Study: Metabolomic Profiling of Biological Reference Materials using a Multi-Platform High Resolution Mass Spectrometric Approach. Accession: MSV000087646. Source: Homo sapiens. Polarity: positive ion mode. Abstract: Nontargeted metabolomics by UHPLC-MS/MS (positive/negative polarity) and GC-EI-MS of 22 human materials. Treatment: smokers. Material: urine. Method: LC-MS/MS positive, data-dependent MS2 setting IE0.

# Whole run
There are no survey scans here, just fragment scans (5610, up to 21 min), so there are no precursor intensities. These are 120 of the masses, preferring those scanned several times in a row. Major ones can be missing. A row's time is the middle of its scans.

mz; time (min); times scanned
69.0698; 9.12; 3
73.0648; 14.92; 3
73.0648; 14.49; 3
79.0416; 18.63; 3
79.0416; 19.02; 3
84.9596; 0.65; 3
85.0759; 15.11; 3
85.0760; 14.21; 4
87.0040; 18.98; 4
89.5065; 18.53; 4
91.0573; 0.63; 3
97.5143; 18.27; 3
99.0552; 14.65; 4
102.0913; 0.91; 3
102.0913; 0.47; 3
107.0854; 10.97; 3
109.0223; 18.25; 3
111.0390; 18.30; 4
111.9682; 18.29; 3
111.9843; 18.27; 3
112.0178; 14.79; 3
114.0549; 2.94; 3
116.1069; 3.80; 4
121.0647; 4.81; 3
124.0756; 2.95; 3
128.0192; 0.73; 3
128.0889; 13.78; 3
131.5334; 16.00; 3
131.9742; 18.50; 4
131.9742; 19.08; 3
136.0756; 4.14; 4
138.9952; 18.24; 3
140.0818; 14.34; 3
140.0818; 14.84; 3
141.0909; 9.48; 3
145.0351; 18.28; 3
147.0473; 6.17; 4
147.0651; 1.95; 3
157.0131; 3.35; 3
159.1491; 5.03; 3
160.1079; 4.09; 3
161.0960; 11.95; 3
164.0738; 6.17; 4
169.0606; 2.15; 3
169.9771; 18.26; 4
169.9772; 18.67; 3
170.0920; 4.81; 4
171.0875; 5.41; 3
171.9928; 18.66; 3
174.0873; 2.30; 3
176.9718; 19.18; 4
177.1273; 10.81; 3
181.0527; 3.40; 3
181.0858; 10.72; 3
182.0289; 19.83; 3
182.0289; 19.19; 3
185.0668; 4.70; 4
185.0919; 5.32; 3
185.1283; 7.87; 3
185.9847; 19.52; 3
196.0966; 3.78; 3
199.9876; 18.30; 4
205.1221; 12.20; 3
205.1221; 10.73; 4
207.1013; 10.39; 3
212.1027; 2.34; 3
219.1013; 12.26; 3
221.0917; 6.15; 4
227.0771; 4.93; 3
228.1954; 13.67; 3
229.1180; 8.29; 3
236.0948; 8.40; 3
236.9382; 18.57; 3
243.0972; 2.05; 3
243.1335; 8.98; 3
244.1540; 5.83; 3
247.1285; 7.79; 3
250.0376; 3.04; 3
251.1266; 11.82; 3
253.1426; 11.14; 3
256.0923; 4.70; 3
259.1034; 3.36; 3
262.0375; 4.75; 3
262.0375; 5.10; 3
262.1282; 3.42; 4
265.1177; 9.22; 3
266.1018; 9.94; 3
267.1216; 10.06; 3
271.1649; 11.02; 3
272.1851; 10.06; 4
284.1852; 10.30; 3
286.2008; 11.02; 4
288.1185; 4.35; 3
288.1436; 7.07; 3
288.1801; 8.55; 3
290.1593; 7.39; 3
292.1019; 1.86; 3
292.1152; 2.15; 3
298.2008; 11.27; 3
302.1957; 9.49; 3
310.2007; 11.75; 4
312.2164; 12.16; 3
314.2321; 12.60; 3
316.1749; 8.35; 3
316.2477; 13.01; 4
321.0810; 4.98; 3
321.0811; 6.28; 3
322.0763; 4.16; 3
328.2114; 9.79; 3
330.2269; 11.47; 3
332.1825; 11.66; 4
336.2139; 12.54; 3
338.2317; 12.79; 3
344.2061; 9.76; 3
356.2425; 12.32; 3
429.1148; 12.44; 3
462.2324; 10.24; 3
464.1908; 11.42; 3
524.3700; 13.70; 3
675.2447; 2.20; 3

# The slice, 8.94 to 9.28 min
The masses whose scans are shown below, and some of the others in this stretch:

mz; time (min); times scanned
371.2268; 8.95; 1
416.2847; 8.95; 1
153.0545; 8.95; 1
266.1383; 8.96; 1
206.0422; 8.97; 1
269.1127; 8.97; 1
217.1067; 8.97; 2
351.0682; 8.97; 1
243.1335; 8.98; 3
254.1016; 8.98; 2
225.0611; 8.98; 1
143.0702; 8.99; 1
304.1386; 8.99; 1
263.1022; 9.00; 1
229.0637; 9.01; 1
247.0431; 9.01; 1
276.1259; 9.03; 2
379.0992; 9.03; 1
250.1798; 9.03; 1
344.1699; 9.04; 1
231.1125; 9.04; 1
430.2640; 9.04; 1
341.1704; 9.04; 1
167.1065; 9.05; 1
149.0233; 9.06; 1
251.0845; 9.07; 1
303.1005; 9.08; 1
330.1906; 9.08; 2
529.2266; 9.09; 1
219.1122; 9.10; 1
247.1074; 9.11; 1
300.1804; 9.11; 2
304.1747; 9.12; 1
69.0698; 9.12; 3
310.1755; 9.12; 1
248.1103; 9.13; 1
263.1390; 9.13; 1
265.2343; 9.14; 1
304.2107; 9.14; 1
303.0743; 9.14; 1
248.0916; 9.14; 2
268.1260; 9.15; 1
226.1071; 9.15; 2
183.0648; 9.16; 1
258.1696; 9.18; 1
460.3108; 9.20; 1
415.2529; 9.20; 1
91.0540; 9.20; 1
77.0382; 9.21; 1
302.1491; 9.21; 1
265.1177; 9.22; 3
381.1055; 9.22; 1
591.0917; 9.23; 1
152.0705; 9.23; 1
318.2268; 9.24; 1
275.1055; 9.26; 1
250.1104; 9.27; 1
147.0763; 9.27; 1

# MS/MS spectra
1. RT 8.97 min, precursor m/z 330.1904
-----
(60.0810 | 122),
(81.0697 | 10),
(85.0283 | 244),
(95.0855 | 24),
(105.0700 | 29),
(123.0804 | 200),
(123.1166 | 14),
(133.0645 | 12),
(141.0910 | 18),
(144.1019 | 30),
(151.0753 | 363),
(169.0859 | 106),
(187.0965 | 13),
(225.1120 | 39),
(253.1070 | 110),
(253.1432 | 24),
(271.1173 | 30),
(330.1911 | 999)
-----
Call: acylcarnitine; CAR 9:2;O2; C16H27NO6; [M+H]+.
Annotated peaks:
  m/z 60.0810 C3H10N+
  m/z 85.0283 C4H5O2+
  m/z 95.0855 C7H11+
  m/z 105.0700 C8H9+
  m/z 123.0804 C8H11O+
  m/z 141.0910 C8H13O2+
  m/z 144.1019 C7H14NO2+
  m/z 151.0753 C9H11O2+
  m/z 169.0859 C9H13O3+
  m/z 225.1120 C12H17O4+
  m/z 253.1070 C13H17O5+
  m/z 253.1432 C14H21O4+ loss of C2H7NO2
  m/z 271.1173 C13H19O6+ loss of C3H9N
  m/z 330.1911 C16H28NO6+ (precursor)

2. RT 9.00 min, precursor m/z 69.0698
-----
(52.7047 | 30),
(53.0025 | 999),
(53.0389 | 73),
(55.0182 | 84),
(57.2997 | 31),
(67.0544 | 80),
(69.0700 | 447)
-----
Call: Best ion formula, uncertain: C5H9+.

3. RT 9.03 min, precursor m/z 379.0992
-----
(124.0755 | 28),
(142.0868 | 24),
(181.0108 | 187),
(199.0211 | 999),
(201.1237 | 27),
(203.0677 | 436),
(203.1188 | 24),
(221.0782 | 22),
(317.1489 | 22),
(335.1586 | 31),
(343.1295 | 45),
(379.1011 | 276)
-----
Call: C16H20NaO9+; most likely C16H20O9 as [M+Na]+. No structure assigned.
Annotated peaks:
  m/z 181.0108 C6H6NaO5+
  m/z 199.0211 C6H8NaO6+
  m/z 203.0677 C10H12NaO3+
  m/z 379.1011 C16H20NaO9+ (precursor)

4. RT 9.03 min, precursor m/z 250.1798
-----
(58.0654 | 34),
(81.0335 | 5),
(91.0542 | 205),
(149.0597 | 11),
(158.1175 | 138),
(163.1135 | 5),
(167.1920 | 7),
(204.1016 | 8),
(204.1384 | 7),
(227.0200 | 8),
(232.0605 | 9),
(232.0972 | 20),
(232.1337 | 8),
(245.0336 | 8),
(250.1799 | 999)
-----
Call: C15H24NO2+; most likely C15H24NO2 as [M]+. No structure assigned.
Structure candidates, most likely first:
  21% C[N+](C)(CCCCCC(=O)O)Cc1ccccc1 as [M]+ (in silico)
  3% 8-(benzylamino)octanoic acid, O=C(O)CCCCCCCNCc1ccccc1 as [M+H]+
  76% none of these
Annotated peaks:
  m/z 58.0654 C3H8N+
  m/z 91.0542 C7H7+
  m/z 149.0597 C9H9O2+
  m/z 158.1175 C8H16NO2+ loss of C7H8
  m/z 250.1799 C15H24NO2+ (precursor)

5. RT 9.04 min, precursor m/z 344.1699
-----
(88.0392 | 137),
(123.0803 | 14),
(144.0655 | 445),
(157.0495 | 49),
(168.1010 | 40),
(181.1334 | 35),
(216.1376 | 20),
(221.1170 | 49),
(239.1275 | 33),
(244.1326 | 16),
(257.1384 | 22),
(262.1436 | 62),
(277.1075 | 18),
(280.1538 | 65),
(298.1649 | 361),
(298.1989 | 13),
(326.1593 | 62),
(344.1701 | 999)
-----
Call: Composition C16H26NO7+; not identified further. Likely class: Carboxylic acids and derivatives.
Annotated peaks:
  m/z 88.0392 C3H6NO2+
  m/z 144.0655 C6H10NO3+
  m/z 157.0495 C7H9O4+
  m/z 168.1010 C9H14NO2+
  m/z 216.1376 C14H18NO+
  m/z 221.1170 C13H17O3+
  m/z 239.1275 C13H19O4+
  m/z 257.1384 C13H21O5+ loss of C3H5NO2
  m/z 262.1436 C15H20NO3+
  m/z 277.1075 C15H17O5+
  m/z 280.1538 C15H22NO4+ loss of CH2O2 + H2O
  m/z 298.1649 C15H24NO5+ loss of CH2O2
  m/z 326.1593 C16H24NO6+ loss of H2O
  m/z 344.1701 C16H26NO7+ (precursor)

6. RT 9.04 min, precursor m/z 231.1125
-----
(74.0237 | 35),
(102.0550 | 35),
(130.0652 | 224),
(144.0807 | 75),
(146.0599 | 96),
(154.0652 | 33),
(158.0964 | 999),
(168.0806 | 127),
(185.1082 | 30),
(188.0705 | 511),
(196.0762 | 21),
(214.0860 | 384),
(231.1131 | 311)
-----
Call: Level 2: Tetrahydroharman-3-carboxylic acid | C13H14N2O2 | [M+H]+ | CC1NC(C(=O)O)Cc2c1[nH]c1ccccc21.
Annotated peaks:
  m/z 74.0237 C2H4NO2+
  m/z 102.0550 C4H8NO2+
  m/z 130.0652 C9H8N+ indolylmethyl (quinolinium)
  m/z 144.0807 C10H10N+ loss of C3H5NO2
  m/z 146.0599 C9H8NO+ loss of C4H7NO
  m/z 154.0652 C11H8N+ loss of C2H7NO2
  m/z 158.0964 C11H12N+ loss of C2H3NO2
  m/z 168.0806 C12H10N+ loss of CH5NO2
  m/z 185.1082 C12H13N2+ loss of CH2O2
  m/z 188.0705 C11H10NO2+ loss of C2H5N
  m/z 196.0762 C13H10NO+ loss of H2O + NH3
  m/z 214.0860 C13H12NO2+ loss of NH3
  m/z 231.1131 C13H15N2O2+ (precursor)

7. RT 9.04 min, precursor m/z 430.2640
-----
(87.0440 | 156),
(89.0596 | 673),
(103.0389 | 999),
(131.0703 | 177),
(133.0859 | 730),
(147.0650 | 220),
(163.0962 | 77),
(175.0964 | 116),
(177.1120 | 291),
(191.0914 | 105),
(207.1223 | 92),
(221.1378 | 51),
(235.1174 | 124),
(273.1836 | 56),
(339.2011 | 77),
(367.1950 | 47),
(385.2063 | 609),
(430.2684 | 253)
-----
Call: C18H40NO10+; most likely C18H36O10 as [M+NH4]+. No structure assigned.
Structure candidates for C18H36O10 [M+NH4]+, most likely first:
  35% CCOC(=O)COCCOCCOCCOCCOCCOCCOCCO
  13% COC(=O)CCOCCOCCOCCOCCOCCOCCOCCO
  52% none of these
Annotated peaks:
  m/z 87.0440 C4H7O2+
  m/z 89.0596 C4H9O2+
  m/z 103.0389 C4H7O3+
  m/z 131.0703 C6H11O3+
  m/z 133.0859 C6H13O3+
  m/z 147.0650 C6H11O4+
  m/z 163.0962 C7H15O4+
  m/z 175.0964 C8H15O4+
  m/z 177.1120 C8H17O4+
  m/z 191.0914 C8H15O5+
  m/z 207.1223 C9H19O5+
  m/z 221.1378 C10H21O5+
  m/z 235.1174 C10H19O6+
  m/z 339.2011 C15H31O8+ loss of C3H9NO2
  m/z 367.1950 C16H31O9+
  m/z 385.2063 C16H33O10+ loss of C2H7N
  m/z 430.2684 C18H40NO10+ (precursor)

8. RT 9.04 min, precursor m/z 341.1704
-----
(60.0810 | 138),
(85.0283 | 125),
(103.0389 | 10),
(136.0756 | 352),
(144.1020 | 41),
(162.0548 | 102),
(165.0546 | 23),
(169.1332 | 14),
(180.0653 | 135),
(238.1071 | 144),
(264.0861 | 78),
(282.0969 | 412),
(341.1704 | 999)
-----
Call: Best ion formula, uncertain: C16H25N2O6+.
Annotated peaks:
  m/z 60.0810 C3H10N+
  m/z 85.0283 C4H5O2+
  m/z 136.0756 C8H10NO+
  m/z 144.1020 C7H14NO2+
  m/z 162.0548 C9H8NO2+
  m/z 165.0546 C9H9O3+
  m/z 180.0653 C9H10NO3+
  m/z 238.1071 C12H16NO4+
  m/z 264.0861 C13H14NO5+
  m/z 282.0969 C13H16NO6+ loss of C3H9N
  m/z 341.1704 C16H25N2O6+ (precursor)

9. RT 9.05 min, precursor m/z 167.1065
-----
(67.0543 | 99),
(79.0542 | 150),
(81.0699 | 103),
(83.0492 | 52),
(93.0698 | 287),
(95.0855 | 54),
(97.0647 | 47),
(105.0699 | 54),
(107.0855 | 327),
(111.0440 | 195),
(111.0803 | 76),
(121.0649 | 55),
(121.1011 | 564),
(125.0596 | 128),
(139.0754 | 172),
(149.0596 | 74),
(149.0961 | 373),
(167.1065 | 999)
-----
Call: C10H15O2+; most likely C10H14O2 as [M+H]+. No structure assigned.
Annotated peaks:
  m/z 67.0543 C5H7+
  m/z 79.0542 C6H7+ loss of C4H8O2
  m/z 81.0699 C6H9+ loss of C4H6O2
  m/z 83.0492 C5H7O+ loss of C5H8O
  m/z 93.0698 C7H9+ loss of C3H6O2
  m/z 95.0855 C7H11+ loss of C3H4O2
  m/z 97.0647 C6H9O+ loss of C4H6O
  m/z 105.0699 C8H9+ loss of C2H6O2
  m/z 107.0855 C8H11+ loss of C2H4O2
  m/z 111.0440 C6H7O2+ loss of C4H8
  m/z 111.0803 C7H11O+ loss of C3H4O
  m/z 121.0649 C8H9O+ loss of C2H6O
  m/z 121.1011 C9H13+ loss of CH2O2
  m/z 125.0596 C7H9O2+ loss of C3H6
  m/z 139.0754 C8H11O2+ loss of C2H4
  m/z 149.0961 C10H13O+ loss of H2O
  m/z 167.1065 C10H15O2+ (precursor)

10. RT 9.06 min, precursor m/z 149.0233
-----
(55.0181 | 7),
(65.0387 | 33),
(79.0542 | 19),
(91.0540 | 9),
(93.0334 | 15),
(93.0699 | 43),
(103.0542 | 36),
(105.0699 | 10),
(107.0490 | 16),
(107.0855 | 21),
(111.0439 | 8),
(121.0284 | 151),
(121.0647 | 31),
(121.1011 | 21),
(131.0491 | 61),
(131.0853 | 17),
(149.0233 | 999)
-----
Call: Composition C8H5O3+; not identified further.

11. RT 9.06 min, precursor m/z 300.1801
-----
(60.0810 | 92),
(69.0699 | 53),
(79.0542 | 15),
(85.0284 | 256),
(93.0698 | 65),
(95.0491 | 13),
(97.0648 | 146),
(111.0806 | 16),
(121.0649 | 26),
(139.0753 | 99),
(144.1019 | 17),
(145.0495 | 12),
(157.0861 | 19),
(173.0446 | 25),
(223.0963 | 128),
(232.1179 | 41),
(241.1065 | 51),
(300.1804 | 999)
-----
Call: Lipid: CAR 8:2;O (C15H25NO5, [M+H]+).
Annotated peaks:
  m/z 60.0810 C3H10N+
  m/z 69.0699 C5H9+
  m/z 79.0542 C6H7+
  m/z 85.0284 C4H5O2+
  m/z 93.0698 C7H9+
  m/z 95.0491 C6H7O+
  m/z 97.0648 C6H9O+
  m/z 111.0806 C7H11O+
  m/z 121.0649 C8H9O+
  m/z 139.0753 C8H11O2+
  m/z 144.1019 C7H14NO2+
  m/z 145.0495 C6H9O4+
  m/z 157.0861 C8H13O3+
  m/z 173.0446 C7H9O5+
  m/z 223.0963 C12H15O4+
  m/z 232.1179 C10H18NO5+ loss of C5H8
  m/z 241.1065 C12H17O5+ loss of C3H9N
  m/z 300.1804 C15H26NO5+ (precursor)

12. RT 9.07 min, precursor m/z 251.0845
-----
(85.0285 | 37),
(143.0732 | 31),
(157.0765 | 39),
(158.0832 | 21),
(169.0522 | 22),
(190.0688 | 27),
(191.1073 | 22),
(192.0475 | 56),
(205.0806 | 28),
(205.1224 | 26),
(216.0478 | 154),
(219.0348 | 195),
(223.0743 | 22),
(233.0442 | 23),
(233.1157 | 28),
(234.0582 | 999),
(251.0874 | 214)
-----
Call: Composition C12H15N2O2S+; not identified further.
Structure candidates for C12H14N2O2S [M+H]+, most likely first:
  12% 2-amino-3-(5-methylsulfanyl-1H-indol-3-yl)propanoic acid, CSc1ccc2[nH]cc(CC(N)C(=O)O)c2c1
  88% none of these
Annotated peaks:
  m/z 192.0475 C10H10NOS+ loss of C2H5NO
  m/z 216.0478 C12H10NOS+ loss of H2O + NH3
  m/z 219.0348 C11H9NO2S+•
  m/z 234.0582 C12H12NO2S+ loss of NH3
  m/z 251.0874 C12H15N2O2S+ (precursor)

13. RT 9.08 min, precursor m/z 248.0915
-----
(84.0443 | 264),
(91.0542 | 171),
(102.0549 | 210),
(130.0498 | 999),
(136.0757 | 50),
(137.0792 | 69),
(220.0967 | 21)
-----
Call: Composition C13H14NO4+; not identified further.
Annotated peaks:
  m/z 84.0443 C4H6NO+
  m/z 91.0542 C7H7+
  m/z 102.0549 C4H8NO2+
  m/z 130.0498 C5H8NO3+
  m/z 136.0757 C8H10NO+

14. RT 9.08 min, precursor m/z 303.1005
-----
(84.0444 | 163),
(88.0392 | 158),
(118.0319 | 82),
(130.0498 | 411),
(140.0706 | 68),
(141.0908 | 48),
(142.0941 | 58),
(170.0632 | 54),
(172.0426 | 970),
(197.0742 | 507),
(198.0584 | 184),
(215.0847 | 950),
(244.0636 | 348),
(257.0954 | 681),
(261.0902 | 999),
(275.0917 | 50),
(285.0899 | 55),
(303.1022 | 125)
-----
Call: C12H19N2O5S+; most likely C12H18N2O5S as [M+H]+. No structure assigned.
Annotated peaks:
  m/z 84.0444 C4H6NO+
  m/z 88.0392 C3H6NO2+
  m/z 118.0319 C4H8NOS+
  m/z 130.0498 C5H8NO3+
  m/z 140.0706 C7H10NO2+
  m/z 141.0908 C8H13O2+
  m/z 170.0632 C8H12NOS+
  m/z 172.0426 C7H10NO2S+
  m/z 197.0742 C9H13N2OS+
  m/z 198.0584 C9H12NO2S+
  m/z 215.0847 C9H15N2O2S+ loss of C3H4O3
  m/z 244.0636 C10H14NO4S+ loss of C2H5NO
  m/z 257.0954 C11H17N2O3S+ loss of CH2O2
  m/z 261.0902 C10H17N2O4S+ loss of C2H2O
  m/z 285.0899 C12H17N2O4S+ loss of H2O
  m/z 303.1022 C12H19N2O5S+ (precursor)

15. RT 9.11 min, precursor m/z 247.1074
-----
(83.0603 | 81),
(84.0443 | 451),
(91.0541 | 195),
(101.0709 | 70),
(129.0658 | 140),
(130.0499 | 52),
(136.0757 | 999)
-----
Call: [M+H-H2O]+ of C13H16N2O4, probably Phenylacetylglutamine, NC(=O)CCC(NC(=O)Cc1ccccc1)C(=O)O.
Structure candidates, most likely first:
  88% Phenylacetylglutamine, NC(=O)CCC(NC(=O)Cc1ccccc1)C(=O)O as [M+H-H2O]+
  7% Antineoplaston A10, O=C1CCC(NC(=O)Cc2ccccc2)C(=O)N1 as [M+H]+
  5% none of these
Annotated peaks:
  m/z 83.0603 C4H7N2+
  m/z 84.0443 C4H6NO+
  m/z 91.0541 C7H7+ benzyl/tropylium
  m/z 101.0709 C4H9N2O+
  m/z 129.0658 C5H9N2O2+
  m/z 130.0499 C5H8NO3+ (piece *C(CCC(N)=O)C(=O)O)
  m/z 136.0757 C8H10NO+ (piece *NC(=O)Cc1ccccc1)

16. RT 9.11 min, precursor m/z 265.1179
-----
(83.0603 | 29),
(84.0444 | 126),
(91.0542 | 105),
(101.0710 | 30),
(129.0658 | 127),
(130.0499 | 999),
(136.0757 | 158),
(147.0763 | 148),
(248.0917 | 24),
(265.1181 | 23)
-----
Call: C13H16N2O4, seen as [M+H]+. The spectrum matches Phenylacetylglutamine, N=C(O)CCC(N=C(O)Cc1ccccc1)C(=O)O (MSI level 2).
Annotated peaks:
  m/z 83.0603 C4H7N2+
  m/z 84.0444 C4H6NO+
  m/z 91.0542 C7H7+ benzyl/tropylium
  m/z 101.0710 C4H9N2O+
  m/z 129.0658 C5H9N2O2+
  m/z 130.0499 C5H8NO3+ (piece *C(CCC(=N)O)C(=O)O)
  m/z 136.0757 C8H10NO+ (piece *N=C(O)Cc1ccccc1)
  m/z 147.0763 C5H11N2O3+
  m/z 248.0917 C13H14NO4+ loss of NH3
  m/z 265.1181 C13H17N2O4+ (precursor)

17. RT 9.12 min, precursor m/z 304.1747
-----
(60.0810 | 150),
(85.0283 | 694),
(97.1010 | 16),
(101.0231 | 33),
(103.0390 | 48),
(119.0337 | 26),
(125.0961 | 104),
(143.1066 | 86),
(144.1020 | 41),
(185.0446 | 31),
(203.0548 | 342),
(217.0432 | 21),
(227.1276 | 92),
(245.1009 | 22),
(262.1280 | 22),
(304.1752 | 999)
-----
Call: Fragments are those of a acylcarnitine. Mass fits CAR 7:1;O2, C14H25NO6, as [M+H]+.
Annotated peaks:
  m/z 60.0810 C3H10N+
  m/z 85.0283 C4H5O2+
  m/z 101.0231 C4H5O3+
  m/z 103.0390 C4H7O3+
  m/z 125.0961 C8H13O+
  m/z 143.1066 C8H15O2+
  m/z 144.1020 C7H14NO2+
  m/z 203.0548 C8H11O6+
  m/z 227.1276 C12H19O4+ loss of C2H7NO2
  m/z 304.1752 C14H26NO6+ (precursor)

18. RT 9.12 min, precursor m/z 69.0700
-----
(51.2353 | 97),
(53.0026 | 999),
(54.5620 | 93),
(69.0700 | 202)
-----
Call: Best ion formula, uncertain: C5H9+. A better scan would help confirm this.

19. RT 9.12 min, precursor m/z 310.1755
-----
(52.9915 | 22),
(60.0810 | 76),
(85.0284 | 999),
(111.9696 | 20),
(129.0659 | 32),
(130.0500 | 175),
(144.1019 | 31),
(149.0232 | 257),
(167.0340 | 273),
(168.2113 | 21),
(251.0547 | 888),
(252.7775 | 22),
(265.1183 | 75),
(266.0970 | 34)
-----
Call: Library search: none. No confident formula. Small ions: 130.0500 C5H8NO3+, 85.0284 C4H5O2+, 60.0810 C3H10N+. Commonly read as 85.0284 (the acylcarnitine marker), though other structures fit.

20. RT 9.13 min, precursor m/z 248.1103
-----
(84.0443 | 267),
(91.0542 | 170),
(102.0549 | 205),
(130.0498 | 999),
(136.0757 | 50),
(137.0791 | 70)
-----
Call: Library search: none. Candidate ion formulas, none certain: C8H19NNaO6+ 0.37. Small ions: 136.0757 C8H10NO+, 91.0542 C7H7+, 84.0443 C4H6NO+. Commonly read as 91.0542 (benzyl or tropylium), 84.0443 (glutamate or glutamine fragment), though other structures fit.

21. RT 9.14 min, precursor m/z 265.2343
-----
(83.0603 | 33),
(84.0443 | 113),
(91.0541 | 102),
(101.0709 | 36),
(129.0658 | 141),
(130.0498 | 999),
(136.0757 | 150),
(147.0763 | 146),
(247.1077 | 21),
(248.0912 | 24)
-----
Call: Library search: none. No confident formula.

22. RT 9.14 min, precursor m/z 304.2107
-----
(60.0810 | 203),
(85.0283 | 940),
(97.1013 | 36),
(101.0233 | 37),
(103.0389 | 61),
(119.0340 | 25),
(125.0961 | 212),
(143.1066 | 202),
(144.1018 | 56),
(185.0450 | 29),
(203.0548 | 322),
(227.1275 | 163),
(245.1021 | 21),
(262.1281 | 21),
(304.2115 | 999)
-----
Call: Level 3: CAR 8:0;O | C15H29NO5 | [M+H]+.
Annotated peaks:
  m/z 60.0810 C3H10N+
  m/z 85.0283 C4H5O2+
  m/z 103.0389 C4H7O3+
  m/z 125.0961 C8H13O+
  m/z 143.1066 C8H15O2+
  m/z 144.1018 C7H14NO2+
  m/z 227.1275 C12H19O4+
  m/z 304.2115 C15H30NO5+ (precursor)

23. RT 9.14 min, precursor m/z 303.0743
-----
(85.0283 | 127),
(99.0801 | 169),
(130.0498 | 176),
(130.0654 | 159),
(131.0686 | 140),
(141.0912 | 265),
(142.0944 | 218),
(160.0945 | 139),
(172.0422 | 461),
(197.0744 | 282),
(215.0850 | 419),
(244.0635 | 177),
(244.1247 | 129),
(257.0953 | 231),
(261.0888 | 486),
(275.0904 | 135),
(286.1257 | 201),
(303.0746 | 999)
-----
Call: Elutes with scan 16, and together they fit one molecule, C13H16N2O4, as [M+H]+ there and [M+K]+ here. That would make the ion C13H16KN2O4+.

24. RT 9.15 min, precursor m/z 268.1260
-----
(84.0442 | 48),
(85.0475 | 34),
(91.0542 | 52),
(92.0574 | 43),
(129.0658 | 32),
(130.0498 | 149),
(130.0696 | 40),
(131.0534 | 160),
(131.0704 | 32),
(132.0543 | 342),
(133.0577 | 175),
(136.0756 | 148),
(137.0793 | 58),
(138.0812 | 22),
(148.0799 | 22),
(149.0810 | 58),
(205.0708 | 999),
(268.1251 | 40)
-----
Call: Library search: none. Candidate ion formulas, none certain: C10H19N3NaO4+ 0.09. Small ions: 149.0810 C6H13O4+, 130.0498 C5H8NO3+.

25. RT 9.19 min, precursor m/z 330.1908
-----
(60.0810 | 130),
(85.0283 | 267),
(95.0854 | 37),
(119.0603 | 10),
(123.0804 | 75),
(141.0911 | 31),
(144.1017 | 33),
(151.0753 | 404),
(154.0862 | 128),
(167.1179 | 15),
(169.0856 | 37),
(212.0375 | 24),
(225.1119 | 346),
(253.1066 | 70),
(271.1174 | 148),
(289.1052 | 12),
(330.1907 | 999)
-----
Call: acylcarnitine; CAR 9:2;O2; C16H27NO6; [M+H]+.
Annotated peaks:
  m/z 60.0810 C3H10N+
  m/z 85.0283 C4H5O2+
  m/z 95.0854 C7H11+
  m/z 123.0804 C8H11O+
  m/z 141.0911 C8H13O2+
  m/z 144.1017 C7H14NO2+
  m/z 151.0753 C9H11O2+
  m/z 154.0862 C8H12NO2+
  m/z 169.0856 C9H13O3+
  m/z 225.1119 C12H17O4+
  m/z 253.1066 C13H17O5+
  m/z 271.1174 C13H19O6+ loss of C3H9N
  m/z 330.1907 C16H28NO6+ (precursor)

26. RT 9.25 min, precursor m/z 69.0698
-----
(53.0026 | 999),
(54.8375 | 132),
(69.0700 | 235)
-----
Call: Best ion formula, uncertain: C5H9+. A better scan would help confirm this.

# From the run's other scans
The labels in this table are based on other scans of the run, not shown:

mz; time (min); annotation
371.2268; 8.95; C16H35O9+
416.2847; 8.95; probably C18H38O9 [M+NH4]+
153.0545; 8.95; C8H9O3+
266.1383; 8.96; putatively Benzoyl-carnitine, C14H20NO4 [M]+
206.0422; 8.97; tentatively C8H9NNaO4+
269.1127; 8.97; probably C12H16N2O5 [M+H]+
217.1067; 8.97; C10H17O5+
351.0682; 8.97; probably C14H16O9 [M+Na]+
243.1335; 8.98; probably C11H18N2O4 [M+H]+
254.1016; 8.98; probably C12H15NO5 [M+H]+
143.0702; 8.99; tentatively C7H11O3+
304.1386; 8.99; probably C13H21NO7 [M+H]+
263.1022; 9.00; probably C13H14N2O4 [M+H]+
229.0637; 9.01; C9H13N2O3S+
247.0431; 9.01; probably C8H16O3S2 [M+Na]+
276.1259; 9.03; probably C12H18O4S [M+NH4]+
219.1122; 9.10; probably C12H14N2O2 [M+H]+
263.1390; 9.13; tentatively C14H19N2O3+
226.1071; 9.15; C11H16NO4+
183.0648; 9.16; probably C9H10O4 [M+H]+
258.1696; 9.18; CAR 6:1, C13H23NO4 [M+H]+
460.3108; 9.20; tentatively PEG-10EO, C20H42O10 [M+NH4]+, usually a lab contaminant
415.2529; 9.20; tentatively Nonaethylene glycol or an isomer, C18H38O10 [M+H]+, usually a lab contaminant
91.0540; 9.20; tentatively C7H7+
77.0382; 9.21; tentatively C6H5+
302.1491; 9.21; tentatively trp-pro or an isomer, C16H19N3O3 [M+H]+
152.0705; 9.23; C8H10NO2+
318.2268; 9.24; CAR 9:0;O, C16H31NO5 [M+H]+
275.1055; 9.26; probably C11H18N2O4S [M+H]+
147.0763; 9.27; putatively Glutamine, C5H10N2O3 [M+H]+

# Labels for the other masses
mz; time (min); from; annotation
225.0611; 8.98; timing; probably [M+H]+ of the molecule that gives 247.0431 (C8H16O3S2)
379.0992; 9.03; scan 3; probably C16H20O9 [M+Na]+
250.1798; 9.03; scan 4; probably C15H24NO2 [M]+
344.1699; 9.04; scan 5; C16H26NO7+
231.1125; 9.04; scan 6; putatively Tetrahydroharman-3-carboxylic acid, C13H14N2O2 [M+H]+
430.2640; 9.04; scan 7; probably C18H36O10 [M+NH4]+
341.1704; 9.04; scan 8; tentatively C16H25N2O6+
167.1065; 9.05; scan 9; probably C10H14O2 [M+H]+
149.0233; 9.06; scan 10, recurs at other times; probably C8H5O3+ (perhaps background, or a peak's tail)
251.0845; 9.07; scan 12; C12H15N2O2S+
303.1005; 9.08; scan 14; probably C12H18N2O5S [M+H]+
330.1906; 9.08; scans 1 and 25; CAR 9:2;O2, C16H27NO6 [M+H]+
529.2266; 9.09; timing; probably [2M+H]+ of the molecule that gives 247.1074 (likely Phenylacetylglutamine)
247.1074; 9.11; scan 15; likely Phenylacetylglutamine, C13H16N2O4 [M+H-H2O]+
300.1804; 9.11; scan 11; CAR 8:2;O, C15H25NO5 [M+H]+
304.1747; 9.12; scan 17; CAR 7:1;O2, C14H25NO6 [M+H]+
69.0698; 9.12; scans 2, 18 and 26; tentatively C5H9+
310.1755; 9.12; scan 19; not assigned
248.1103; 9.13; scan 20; not assigned
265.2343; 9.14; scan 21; not assigned
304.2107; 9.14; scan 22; CAR 8:0;O, C15H29NO5 [M+H]+
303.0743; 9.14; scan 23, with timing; probably [M+K]+ of the molecule that gives 265.1177 (putatively Phenylacetylglutamine)
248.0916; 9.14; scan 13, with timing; probably [M+H-NH3]+ of the molecule that gives 265.1177 (putatively Phenylacetylglutamine)
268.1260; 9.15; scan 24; not assigned
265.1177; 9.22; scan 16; putatively Phenylacetylglutamine, C13H16N2O4 [M+H]+
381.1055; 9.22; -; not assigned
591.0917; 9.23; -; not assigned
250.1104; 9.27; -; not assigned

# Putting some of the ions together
- At 9.01 min, 2 masses probably come from one molecule, C8H16O3S2: 247.0431 [M+Na]+ and 225.0611 [M+H]+.
- At 9.11 min, 2 masses probably come from one molecule, likely Phenylacetylglutamine (C13H16N2O4): 247.1074 [M+H-H2O]+ and 529.2266 [2M+H]+.
- At 9.22 min, 3 masses probably come from one molecule, putatively Phenylacetylglutamine (C13H16N2O4): 265.1177 [M+H]+, 303.0743 [M+K]+ and 248.0916 [M+H-NH3]+.